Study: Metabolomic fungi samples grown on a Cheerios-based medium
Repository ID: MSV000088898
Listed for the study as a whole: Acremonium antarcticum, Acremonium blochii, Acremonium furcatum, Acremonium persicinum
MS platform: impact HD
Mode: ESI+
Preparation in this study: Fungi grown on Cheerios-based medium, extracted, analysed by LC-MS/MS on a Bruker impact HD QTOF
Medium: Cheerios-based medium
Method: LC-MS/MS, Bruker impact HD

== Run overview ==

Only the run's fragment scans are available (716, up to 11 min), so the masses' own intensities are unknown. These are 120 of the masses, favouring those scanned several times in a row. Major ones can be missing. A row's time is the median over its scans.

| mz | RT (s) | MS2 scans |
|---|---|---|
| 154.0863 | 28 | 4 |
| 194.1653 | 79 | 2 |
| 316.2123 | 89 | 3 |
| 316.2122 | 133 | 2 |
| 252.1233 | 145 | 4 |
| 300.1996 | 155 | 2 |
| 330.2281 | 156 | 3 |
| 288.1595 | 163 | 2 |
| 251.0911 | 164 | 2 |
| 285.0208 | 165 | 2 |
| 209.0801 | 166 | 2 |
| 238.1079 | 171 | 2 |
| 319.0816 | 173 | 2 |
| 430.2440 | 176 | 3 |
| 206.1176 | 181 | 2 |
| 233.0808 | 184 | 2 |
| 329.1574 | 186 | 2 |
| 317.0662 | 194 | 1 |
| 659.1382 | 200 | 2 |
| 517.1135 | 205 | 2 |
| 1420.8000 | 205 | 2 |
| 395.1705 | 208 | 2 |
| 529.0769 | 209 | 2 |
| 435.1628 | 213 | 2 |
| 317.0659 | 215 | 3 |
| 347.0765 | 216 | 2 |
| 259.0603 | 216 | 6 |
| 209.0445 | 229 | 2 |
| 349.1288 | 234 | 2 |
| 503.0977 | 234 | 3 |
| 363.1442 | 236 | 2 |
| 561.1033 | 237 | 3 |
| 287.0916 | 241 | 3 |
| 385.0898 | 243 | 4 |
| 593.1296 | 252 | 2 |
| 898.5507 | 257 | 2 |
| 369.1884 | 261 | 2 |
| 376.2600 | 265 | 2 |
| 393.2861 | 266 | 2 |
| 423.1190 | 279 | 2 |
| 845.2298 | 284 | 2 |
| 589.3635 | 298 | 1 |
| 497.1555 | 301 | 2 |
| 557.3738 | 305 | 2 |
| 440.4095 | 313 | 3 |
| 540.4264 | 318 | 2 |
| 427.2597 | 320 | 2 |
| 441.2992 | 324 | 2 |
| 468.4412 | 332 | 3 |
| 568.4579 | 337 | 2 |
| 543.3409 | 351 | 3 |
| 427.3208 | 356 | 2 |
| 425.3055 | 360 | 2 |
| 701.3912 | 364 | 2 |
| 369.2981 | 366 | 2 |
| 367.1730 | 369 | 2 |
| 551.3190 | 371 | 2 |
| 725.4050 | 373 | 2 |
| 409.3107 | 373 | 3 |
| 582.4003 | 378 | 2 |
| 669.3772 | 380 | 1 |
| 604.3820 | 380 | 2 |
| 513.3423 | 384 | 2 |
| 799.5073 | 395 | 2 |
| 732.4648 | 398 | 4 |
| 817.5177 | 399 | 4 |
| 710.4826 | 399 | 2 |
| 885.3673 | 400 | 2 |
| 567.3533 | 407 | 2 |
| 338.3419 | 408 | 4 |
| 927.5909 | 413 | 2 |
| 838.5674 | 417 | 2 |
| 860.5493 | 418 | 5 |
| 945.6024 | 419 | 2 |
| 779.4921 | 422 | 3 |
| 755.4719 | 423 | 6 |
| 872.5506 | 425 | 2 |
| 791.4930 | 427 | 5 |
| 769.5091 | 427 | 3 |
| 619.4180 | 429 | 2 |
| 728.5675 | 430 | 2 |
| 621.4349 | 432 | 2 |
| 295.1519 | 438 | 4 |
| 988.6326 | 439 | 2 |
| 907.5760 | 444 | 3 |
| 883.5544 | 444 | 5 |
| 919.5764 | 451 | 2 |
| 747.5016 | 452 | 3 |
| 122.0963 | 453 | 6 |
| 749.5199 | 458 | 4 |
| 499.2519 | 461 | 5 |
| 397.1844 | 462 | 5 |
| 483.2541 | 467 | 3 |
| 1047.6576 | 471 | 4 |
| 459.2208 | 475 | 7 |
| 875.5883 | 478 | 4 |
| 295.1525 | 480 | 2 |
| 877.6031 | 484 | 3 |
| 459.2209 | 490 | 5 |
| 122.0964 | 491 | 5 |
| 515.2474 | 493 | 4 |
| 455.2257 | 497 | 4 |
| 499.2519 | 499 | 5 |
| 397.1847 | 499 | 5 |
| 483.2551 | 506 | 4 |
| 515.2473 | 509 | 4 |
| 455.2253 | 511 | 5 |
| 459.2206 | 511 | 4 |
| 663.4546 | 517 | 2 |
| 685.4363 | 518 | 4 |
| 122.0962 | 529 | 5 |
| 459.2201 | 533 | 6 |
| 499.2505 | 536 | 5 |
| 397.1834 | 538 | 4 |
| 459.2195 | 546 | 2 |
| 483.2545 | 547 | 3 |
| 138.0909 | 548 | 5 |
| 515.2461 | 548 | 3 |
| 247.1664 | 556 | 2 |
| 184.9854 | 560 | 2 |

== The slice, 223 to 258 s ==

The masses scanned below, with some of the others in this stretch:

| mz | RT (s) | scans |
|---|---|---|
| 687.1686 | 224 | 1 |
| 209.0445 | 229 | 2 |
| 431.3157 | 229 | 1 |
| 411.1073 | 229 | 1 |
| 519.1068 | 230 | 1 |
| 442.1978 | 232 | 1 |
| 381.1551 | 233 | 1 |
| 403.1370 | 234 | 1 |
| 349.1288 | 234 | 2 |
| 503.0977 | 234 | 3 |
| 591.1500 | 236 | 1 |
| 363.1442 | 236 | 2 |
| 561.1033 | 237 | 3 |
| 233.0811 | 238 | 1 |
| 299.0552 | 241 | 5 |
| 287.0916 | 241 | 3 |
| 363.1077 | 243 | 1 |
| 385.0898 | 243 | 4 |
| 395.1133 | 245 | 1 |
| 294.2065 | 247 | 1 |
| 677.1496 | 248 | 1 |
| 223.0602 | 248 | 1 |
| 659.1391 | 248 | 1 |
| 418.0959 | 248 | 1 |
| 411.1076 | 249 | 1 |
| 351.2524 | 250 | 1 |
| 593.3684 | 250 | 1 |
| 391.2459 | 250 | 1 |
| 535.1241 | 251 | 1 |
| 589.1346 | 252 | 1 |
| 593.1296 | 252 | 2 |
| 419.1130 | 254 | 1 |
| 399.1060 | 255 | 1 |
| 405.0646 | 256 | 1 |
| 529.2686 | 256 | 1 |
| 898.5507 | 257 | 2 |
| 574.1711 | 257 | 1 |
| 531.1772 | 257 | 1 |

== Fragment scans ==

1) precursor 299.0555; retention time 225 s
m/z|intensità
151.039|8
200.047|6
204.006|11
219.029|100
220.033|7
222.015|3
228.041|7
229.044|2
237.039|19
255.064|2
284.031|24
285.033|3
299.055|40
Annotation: Best ion formula, uncertain: C16H11O6+.
Assigned peaks: 151.039 C8H7O3+; 219.029 C11H7O5+; 284.031 C15H8O6+•; 299.055 precursor

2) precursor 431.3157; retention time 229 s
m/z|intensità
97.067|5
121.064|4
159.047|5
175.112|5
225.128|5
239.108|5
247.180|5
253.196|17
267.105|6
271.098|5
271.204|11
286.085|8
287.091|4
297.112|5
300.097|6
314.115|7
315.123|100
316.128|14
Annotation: Best ion formula, uncertain: C27H43O4+. Much of the strong signal is not assigned to this ion.

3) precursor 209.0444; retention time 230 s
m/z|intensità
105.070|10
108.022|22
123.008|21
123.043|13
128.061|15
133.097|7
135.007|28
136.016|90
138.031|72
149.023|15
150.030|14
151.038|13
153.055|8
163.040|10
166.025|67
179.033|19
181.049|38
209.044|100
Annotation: Best ion formula, uncertain: C10H9O5+. The call may need more than this one scan.
Assigned peaks: 136.016 C7H4O3+•; 138.031 C7H6O3+•; 149.023 C8H5O3+; 150.030 C8H6O3+•; 151.038 C8H7O3+; 153.055 C8H9O3+; 163.040 C9H7O3+; 179.033 C9H7O4+; 181.049 C9H9O4+; 209.044 precursor
Structure candidates, most likely first: 5,6-dimethoxy-1-benzofuran-4,7-dione, COC1=C(OC)C(=O)c2occc2C1=O as [M+H]+, p=7%; COC(=O)c1cc(O)cc(OC)c1C(=O)O as [M+H-H2O]+ (in silico), p=6%; 4,6-dimethoxy-1-benzofuran-2,3-dione, COc1cc(OC)c2c(c1)OC(=O)C2=O as [M+H]+, p=4%; none of these, p=83%

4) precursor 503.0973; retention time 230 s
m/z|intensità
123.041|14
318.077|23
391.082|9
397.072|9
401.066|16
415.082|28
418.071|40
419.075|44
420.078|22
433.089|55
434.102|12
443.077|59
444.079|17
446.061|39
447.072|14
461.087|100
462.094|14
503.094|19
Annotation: Best ion formula, uncertain: C27H19O10+.
Assigned peaks: 391.082 C22H15O7+; 397.072 C24H13O6+; 401.066 C23H13O7+; 415.082 C24H15O7+; 419.075 C23H15O8+; 443.077 C25H15O8+; 446.061 C24H14O9+•; 447.072 C24H15O9+; 461.087 C25H17O9+; 462.094 C25H18O9+•; 503.094 precursor

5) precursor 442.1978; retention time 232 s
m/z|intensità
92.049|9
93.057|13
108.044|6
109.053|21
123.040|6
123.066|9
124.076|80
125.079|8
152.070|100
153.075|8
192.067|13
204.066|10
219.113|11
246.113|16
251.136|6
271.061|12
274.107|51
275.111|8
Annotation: By mass alone: 152.070 C8H10NO2+, 124.076 C7H10NO+, 123.066 C5H7N4+, 108.044 C6H6NO+, 92.049 C6H6N+.

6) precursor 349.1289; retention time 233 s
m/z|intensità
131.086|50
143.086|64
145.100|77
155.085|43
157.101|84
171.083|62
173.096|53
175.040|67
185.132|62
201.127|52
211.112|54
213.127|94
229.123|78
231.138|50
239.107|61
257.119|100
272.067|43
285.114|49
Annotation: C18H21O7+; most likely C18H20O7 as [M+H]+. No structure assigned.
Assigned peaks: 131.086 C10H11+; 143.086 C11H11+; 145.100 C11H13+; 155.085 C12H11+; 157.101 C12H13+; 173.096 C12H13O+; 185.132 C14H17+; 201.127 C14H17O+; 211.112 C15H15O+; 213.127 C15H17O+; 229.123 C15H17O2+; 231.138 C15H19O2+; 239.107 C16H15O2+; 272.067 C15H12O5+•

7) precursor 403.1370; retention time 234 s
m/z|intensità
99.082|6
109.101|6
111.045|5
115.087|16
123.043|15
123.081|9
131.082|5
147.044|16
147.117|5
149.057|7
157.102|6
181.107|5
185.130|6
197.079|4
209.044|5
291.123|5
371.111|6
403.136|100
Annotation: Best ion formula, uncertain: C19H24NaO8+.
Assigned peaks: 109.101 C8H13+; 111.045 C6H7O2+; 123.081 C8H11O+; 147.044 C9H7O2+; 147.117 C11H15+; 149.057 C7H10NaO2+; 181.107 C7H17O5+; 197.079 C8H14NaO4+; 209.044 C10H9O5+; 291.123 C16H19O5+; 371.111 C18H20NaO7+; 403.136 precursor

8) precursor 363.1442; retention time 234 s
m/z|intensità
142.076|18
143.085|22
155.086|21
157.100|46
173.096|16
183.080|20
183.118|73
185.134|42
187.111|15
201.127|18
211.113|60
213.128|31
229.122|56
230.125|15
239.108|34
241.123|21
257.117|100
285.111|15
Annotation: C19H23O7+; most likely C19H22O7 as [M+H]+. No structure assigned.
Assigned peaks: 143.085 C11H11+; 155.086 C12H11+; 157.100 C12H13+; 173.096 C12H13O+; 183.080 C13H11O+; 183.118 C14H15+; 187.111 C13H15O+; 201.127 C14H17O+; 229.122 C15H17O2+; 241.123 C16H17O2+; 257.117 C16H17O3+

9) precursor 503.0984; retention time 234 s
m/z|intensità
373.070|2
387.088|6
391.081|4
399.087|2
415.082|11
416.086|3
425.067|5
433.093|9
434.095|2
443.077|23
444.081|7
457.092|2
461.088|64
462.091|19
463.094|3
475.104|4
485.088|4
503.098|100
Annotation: Best ion formula, uncertain: C27H19O10+.
Assigned peaks: 391.081 C22H15O7+; 415.082 C24H15O7+; 425.067 C25H13O7+; 433.093 C24H17O8+; 443.077 C25H15O8+; 461.088 C25H17O9+; 485.088 C27H17O9+; 503.098 precursor
Structure candidates, most likely first: Cc1cc(=O)c2c(O)c3c(O)cc(O)c(-c4c(O)cc(O)c5c(O)c6c(cc45)OCCC6=O)c3cc2o1 as [M+H]+ (in silico), p=11%; 2',7'-bis-(2-carboxyethyl)-6-carboxyfluorescein, O=C(O)CCc1cc2c(-c3cc(C(=O)O)ccc3C(=O)O)c3cc(CCC(=O)O)c(=O)cc-3oc2cc1O as [M+H-H2O]+, p=4%; none of these, p=85%

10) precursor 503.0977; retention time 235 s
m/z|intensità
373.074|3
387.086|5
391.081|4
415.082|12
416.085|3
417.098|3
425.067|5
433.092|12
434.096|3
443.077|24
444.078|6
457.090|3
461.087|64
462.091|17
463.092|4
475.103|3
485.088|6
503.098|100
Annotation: Best ion formula, uncertain: C27H19O10+.
Assigned peaks: 387.086 C23H15O6+; 391.081 C22H15O7+; 415.082 C24H15O7+; 433.092 C24H17O8+; 443.077 C25H15O8+; 457.090 C26H17O8+; 461.087 C25H17O9+; 475.103 C26H19O9+; 485.088 C27H17O9+; 503.098 precursor
Structure candidates, most likely first: Cc1cc(=O)c2c(O)c3c(O)cc(O)c(-c4c(O)cc(O)c5c(O)c6c(cc45)OCCC6=O)c3cc2o1 as [M+H]+ (in silico), p=11%; 2',7'-bis-(2-carboxyethyl)-6-carboxyfluorescein, O=C(O)CCc1cc2c(-c3cc(C(=O)O)ccc3C(=O)O)c3cc(CCC(=O)O)c(=O)cc-3oc2cc1O as [M+H-H2O]+, p=4%; none of these, p=85%

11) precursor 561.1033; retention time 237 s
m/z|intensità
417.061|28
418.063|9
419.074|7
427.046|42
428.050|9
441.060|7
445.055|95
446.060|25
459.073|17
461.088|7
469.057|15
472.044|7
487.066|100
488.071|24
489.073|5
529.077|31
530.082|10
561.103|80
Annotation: C29H21O12+; most likely C29H20O12 as [M+H]+. No structure assigned.
Assigned peaks: 417.061 C23H13O8+; 419.074 C23H15O8+; 441.060 C25H13O8+; 445.055 C24H13O9+; 487.066 C26H15O10+; 529.077 C28H17O11+; 561.103 precursor

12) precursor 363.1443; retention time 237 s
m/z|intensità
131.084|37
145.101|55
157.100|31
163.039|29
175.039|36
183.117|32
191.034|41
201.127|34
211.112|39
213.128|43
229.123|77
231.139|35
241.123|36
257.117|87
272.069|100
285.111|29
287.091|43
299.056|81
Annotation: C19H23O7+; most likely C19H22O7 as [M+H]+. No structure assigned.
Assigned peaks: 145.101 C11H13+; 157.100 C12H13+; 163.039 C9H7O3+; 175.039 C10H7O3+; 183.117 C14H15+; 191.034 C10H7O4+; 201.127 C14H17O+; 211.112 C15H15O+; 213.128 C15H17O+; 229.123 C15H17O2+; 257.117 C16H17O3+; 272.069 C15H12O5+•; 287.091 C16H15O5+
Structure candidates for C19H22O7 [M+H]+, most likely first: Nagilactone C, CC(C)c1oc(=O)cc2c1C(O)C1OC(=O)C3(C)C(O)C4OC4C2(C)C13, p=9%; COC(=O)C=CC12OC1C1OC(=O)C3(C)CCCC(C)(C2=CC(=O)O)C13, p=4%; COC(=O)CC1OC(=O)C=C2C3(C)CCCC4(C)C(=O)OC(C43)C3OC213, p=3%; none of these, p=84%

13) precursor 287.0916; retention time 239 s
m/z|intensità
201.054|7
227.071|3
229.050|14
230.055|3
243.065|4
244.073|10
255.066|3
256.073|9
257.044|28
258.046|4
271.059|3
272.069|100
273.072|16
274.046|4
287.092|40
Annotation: Composition C16H15O5+; not identified further.
Assigned peaks: 201.054 C12H9O3+; 229.050 C13H9O4+; 243.065 C14H11O4+; 244.073 C14H12O4+•; 257.044 C14H9O5+; 272.069 C15H12O5+•; 287.092 precursor

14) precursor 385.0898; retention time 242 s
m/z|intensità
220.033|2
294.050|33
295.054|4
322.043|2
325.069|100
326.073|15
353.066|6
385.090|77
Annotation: Level 2: methyl asterrate | C18H18O8 | [M+Na]+ | Cc1cc(O)c(C(=O)OC)c(Oc2c(OC)cc(O)cc2C(=O)OC)c1.
Assigned peaks: 294.050 C15H11NaO5+•; 325.069 C16H14NaO6+; 385.090 precursor

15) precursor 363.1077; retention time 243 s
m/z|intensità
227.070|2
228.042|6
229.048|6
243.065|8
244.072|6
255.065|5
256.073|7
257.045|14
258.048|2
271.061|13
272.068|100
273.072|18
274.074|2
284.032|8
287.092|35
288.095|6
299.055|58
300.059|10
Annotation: Comes out with scan 14, and together they fit one molecule, C18H18O8, as [M+Na]+ there and [M+H]+ here. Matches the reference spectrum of methyl asterrate. Formula C18H18O8, ion [M+H]+, structure COC(=O)c1cc(O)cc(OC)c1Oc1cc(C)cc(O)c1C(=O)OC.
Assigned peaks: 227.070 C14H11O3+; 229.048 C13H9O4+; 243.065 C14H11O4+; 255.065 C15H11O4+; 257.045 C14H9O5+; 271.061 C15H11O5+; 272.068 C15H12O5+•; 287.092 C16H15O5+; 299.055 C16H11O6+

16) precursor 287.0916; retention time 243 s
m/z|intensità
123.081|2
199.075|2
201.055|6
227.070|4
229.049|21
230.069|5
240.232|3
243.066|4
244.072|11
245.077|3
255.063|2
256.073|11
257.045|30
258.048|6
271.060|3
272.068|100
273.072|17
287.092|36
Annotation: Composition C16H15O5+; not identified further.
Assigned peaks: 201.055 C12H9O3+; 227.070 C14H11O3+; 229.049 C13H9O4+; 244.072 C14H12O4+•; 256.073 C15H12O4+•; 257.045 C14H9O5+; 272.068 C15H12O5+•; 287.092 precursor

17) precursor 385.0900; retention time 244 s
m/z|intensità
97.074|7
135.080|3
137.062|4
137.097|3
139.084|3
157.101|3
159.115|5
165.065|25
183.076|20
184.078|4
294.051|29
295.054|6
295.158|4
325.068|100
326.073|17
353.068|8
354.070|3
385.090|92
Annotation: [M+Na]+ of C18H18O8, probably methyl asterrate, COC(=O)c1cc(O)cc(OC)c1Oc1cc(C)cc(O)c1C(=O)OC. A better scan would help confirm this.
Assigned peaks: 294.051 C15H11NaO5+•; 325.068 C16H14NaO6+; 385.090 precursor
Structure candidates for C18H18O8 [M+Na]+, most likely first: methyl asterrate, COC(=O)c1cc(O)cc(OC)c1Oc1cc(C)cc(O)c1C(=O)OC, p=76%; none of these, p=24%

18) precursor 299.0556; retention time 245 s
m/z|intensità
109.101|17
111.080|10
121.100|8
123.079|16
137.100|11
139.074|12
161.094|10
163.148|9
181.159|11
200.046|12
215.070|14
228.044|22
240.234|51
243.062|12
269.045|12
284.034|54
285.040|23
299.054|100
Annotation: Best ion formula, uncertain: C16H11O6+.

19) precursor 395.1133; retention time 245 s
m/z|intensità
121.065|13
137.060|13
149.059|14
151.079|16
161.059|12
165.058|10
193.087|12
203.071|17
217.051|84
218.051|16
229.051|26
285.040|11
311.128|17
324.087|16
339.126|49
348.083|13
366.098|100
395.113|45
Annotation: By mass alone: 121.065 C8H9O+.

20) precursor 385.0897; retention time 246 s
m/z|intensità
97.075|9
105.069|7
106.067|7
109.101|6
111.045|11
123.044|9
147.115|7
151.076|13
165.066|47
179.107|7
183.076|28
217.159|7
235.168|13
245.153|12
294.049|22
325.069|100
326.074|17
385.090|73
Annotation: [M+Na]+ of C18H18O8, probably methyl asterrate, COC(=O)c1cc(O)cc(OC)c1Oc1cc(C)cc(O)c1C(=O)OC.
Assigned peaks: 109.101 C8H13+; 151.076 C9H11O2+; 179.107 C11H15O2+; 294.049 C15H11NaO5+•; 325.069 C16H14NaO6+; 385.090 precursor
Structure candidates for C18H18O8 [M+Na]+, most likely first: methyl asterrate, COC(=O)c1cc(O)cc(OC)c1Oc1cc(C)cc(O)c1C(=O)OC, p=79%; none of these, p=21%

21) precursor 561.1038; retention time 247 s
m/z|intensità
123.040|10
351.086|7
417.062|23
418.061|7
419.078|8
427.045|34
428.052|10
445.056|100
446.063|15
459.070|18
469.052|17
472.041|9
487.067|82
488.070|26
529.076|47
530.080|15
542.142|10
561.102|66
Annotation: C29H21O12+; most likely C29H20O12 as [M+H]+. No structure assigned.
Assigned peaks: 351.086 C20H15O6+; 445.056 C24H13O9+; 446.063 C24H14O9+•; 459.070 C25H15O9+; 487.067 C26H15O10+; 529.076 C28H17O11+; 561.102 precursor

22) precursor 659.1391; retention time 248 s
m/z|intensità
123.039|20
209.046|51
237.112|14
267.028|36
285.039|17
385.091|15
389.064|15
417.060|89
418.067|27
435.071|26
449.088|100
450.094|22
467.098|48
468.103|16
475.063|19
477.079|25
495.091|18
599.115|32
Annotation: Neutral losses: C2H4O2 to 599.115.

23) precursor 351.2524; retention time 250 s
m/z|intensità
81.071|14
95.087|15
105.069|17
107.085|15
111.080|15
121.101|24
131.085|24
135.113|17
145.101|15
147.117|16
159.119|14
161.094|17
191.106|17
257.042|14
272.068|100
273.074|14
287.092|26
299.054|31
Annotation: Best ion formula, uncertain: C21H35O4+. A better scan would help confirm this. Much of the strong signal is not assigned to this ion.

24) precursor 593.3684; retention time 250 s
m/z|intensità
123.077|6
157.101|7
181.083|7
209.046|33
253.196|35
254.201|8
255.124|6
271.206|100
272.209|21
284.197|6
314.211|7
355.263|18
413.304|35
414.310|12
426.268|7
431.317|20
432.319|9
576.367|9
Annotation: C33H53O9+; most likely C33H52O9 as [M+H]+. No structure assigned. Class: Steroids and steroid derivatives.
Assigned peaks: 157.101 C12H13+; 253.196 C19H25+; 271.206 C19H27O+; 355.263 C24H35O2+; 413.304 C27H41O3+

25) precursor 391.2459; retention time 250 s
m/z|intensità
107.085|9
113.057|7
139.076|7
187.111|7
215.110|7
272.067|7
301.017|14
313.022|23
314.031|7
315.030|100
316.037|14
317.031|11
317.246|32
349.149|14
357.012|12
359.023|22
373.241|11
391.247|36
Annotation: Best ion formula, uncertain: C21H36NaO5+. Much of the strong signal is not assigned to this ion.

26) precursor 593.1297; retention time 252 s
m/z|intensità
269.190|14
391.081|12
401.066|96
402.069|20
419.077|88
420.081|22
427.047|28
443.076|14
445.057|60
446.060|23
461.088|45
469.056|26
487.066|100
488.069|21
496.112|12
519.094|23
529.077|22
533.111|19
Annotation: C30H25O13+; most likely C30H24O13 as [M+H]+. No structure assigned.
Assigned peaks: 391.081 C22H15O7+; 401.066 C23H13O7+; 419.077 C23H15O8+; 443.076 C25H15O8+; 445.057 C24H13O9+; 461.088 C25H17O9+; 487.066 C26H15O10+; 519.094 C27H19O11+; 529.077 C28H17O11+

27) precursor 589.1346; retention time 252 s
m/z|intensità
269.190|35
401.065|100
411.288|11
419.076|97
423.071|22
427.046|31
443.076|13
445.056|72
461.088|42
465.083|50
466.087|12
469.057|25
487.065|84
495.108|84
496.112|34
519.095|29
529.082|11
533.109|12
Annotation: Best ion formula, uncertain: C31H25O12+.
Assigned peaks: 401.065 C23H13O7+; 419.076 C23H15O8+; 423.071 C22H15O9+; 443.076 C25H15O8+; 445.056 C24H13O9+; 461.088 C25H17O9+; 465.083 C24H17O10+; 487.065 C26H15O10+; 495.108 C29H19O8+; 533.109 C28H21O11+

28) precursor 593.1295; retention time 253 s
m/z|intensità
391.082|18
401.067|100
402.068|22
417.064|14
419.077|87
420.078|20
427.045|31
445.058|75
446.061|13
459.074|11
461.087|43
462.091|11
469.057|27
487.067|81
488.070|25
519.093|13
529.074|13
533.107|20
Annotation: C30H25O13+; most likely C30H24O13 as [M+H]+. No structure assigned.
Assigned peaks: 391.082 C22H15O7+; 401.067 C23H13O7+; 417.064 C16H17O13+; 419.077 C23H15O8+; 461.087 C25H17O9+; 487.067 C26H15O10+; 519.093 C27H19O11+; 533.107 C28H21O11+

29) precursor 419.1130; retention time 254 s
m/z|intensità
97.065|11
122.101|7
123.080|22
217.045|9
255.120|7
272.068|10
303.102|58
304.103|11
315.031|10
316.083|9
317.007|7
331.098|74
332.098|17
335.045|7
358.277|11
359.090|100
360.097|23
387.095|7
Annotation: Neutral losses: C2H4O2 to 359.090. By mass alone: 97.065 C6H9O+.

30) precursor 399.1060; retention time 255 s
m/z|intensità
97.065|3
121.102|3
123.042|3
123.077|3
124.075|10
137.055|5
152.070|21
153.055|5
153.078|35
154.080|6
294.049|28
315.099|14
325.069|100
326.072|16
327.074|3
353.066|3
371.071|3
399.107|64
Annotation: Best ion formula, uncertain: C19H20NaO8+. A better scan would help confirm this.
Assigned peaks: 153.055 C8H9O3+; 294.049 C15H11NaO5+•; 325.069 C16H14NaO6+; 399.107 precursor

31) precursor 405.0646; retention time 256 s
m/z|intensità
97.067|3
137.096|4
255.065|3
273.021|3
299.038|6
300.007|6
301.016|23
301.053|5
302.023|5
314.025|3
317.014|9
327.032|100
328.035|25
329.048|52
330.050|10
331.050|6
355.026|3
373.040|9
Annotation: Unknown.

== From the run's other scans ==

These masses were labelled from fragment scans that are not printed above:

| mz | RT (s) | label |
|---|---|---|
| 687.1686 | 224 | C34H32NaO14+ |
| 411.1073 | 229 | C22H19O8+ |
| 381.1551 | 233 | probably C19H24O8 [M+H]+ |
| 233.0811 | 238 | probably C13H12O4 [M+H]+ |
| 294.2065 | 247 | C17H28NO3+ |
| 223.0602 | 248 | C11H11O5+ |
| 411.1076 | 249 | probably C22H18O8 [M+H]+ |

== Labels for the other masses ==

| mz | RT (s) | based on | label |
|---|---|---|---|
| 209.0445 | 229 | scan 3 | tentatively C10H9O5+ |
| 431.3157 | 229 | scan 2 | tentatively C27H43O4+ (the spectrum may be mixed) |
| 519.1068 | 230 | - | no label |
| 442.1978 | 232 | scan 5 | no label |
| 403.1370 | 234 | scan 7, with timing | probably [M+Na]+ of the molecule that gives 381.1551 (C19H24O8) |
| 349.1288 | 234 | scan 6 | probably C18H20O7 [M+H]+ |
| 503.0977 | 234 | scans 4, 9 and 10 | tentatively C27H19O10+ |
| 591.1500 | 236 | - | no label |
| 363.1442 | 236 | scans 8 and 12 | probably C19H22O7 [M+H]+ |
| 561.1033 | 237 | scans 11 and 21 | probably C29H20O12 [M+H]+ |
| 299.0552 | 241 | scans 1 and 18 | tentatively C16H11O6+ |
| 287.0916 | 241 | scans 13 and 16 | C16H15O5+ |
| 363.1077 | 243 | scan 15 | putatively methyl asterrate, C18H18O8 [M+H]+ |
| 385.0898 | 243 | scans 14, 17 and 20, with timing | probably [M+Na]+ of the molecule that gives 363.1077 (putatively methyl asterrate) |
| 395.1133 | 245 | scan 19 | no label |
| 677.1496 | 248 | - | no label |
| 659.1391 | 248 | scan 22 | no label |
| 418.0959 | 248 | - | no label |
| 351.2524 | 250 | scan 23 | tentatively C21H35O4+ (the spectrum may be mixed) |
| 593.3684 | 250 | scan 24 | probably C33H52O9 [M+H]+ |
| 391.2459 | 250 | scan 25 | tentatively C21H36NaO5+ (the spectrum may be mixed) |
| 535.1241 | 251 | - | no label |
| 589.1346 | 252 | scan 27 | tentatively C31H25O12+ |
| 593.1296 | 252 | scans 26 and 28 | probably C30H24O13 [M+H]+ |
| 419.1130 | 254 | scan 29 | no label |
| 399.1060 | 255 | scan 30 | tentatively C19H20NaO8+ |
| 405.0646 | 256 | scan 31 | no label |
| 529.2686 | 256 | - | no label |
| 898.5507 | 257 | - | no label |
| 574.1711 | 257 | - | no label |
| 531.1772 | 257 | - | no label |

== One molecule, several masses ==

- At 233 s, 2 masses probably come from one molecule, C19H24O8: 381.1551 [M+H]+ and 403.1370 [M+Na]+.
- At 243 s, 2 masses probably come from one molecule, putatively methyl asterrate (C18H18O8): 363.1077 [M+H]+ and 385.0898 [M+Na]+.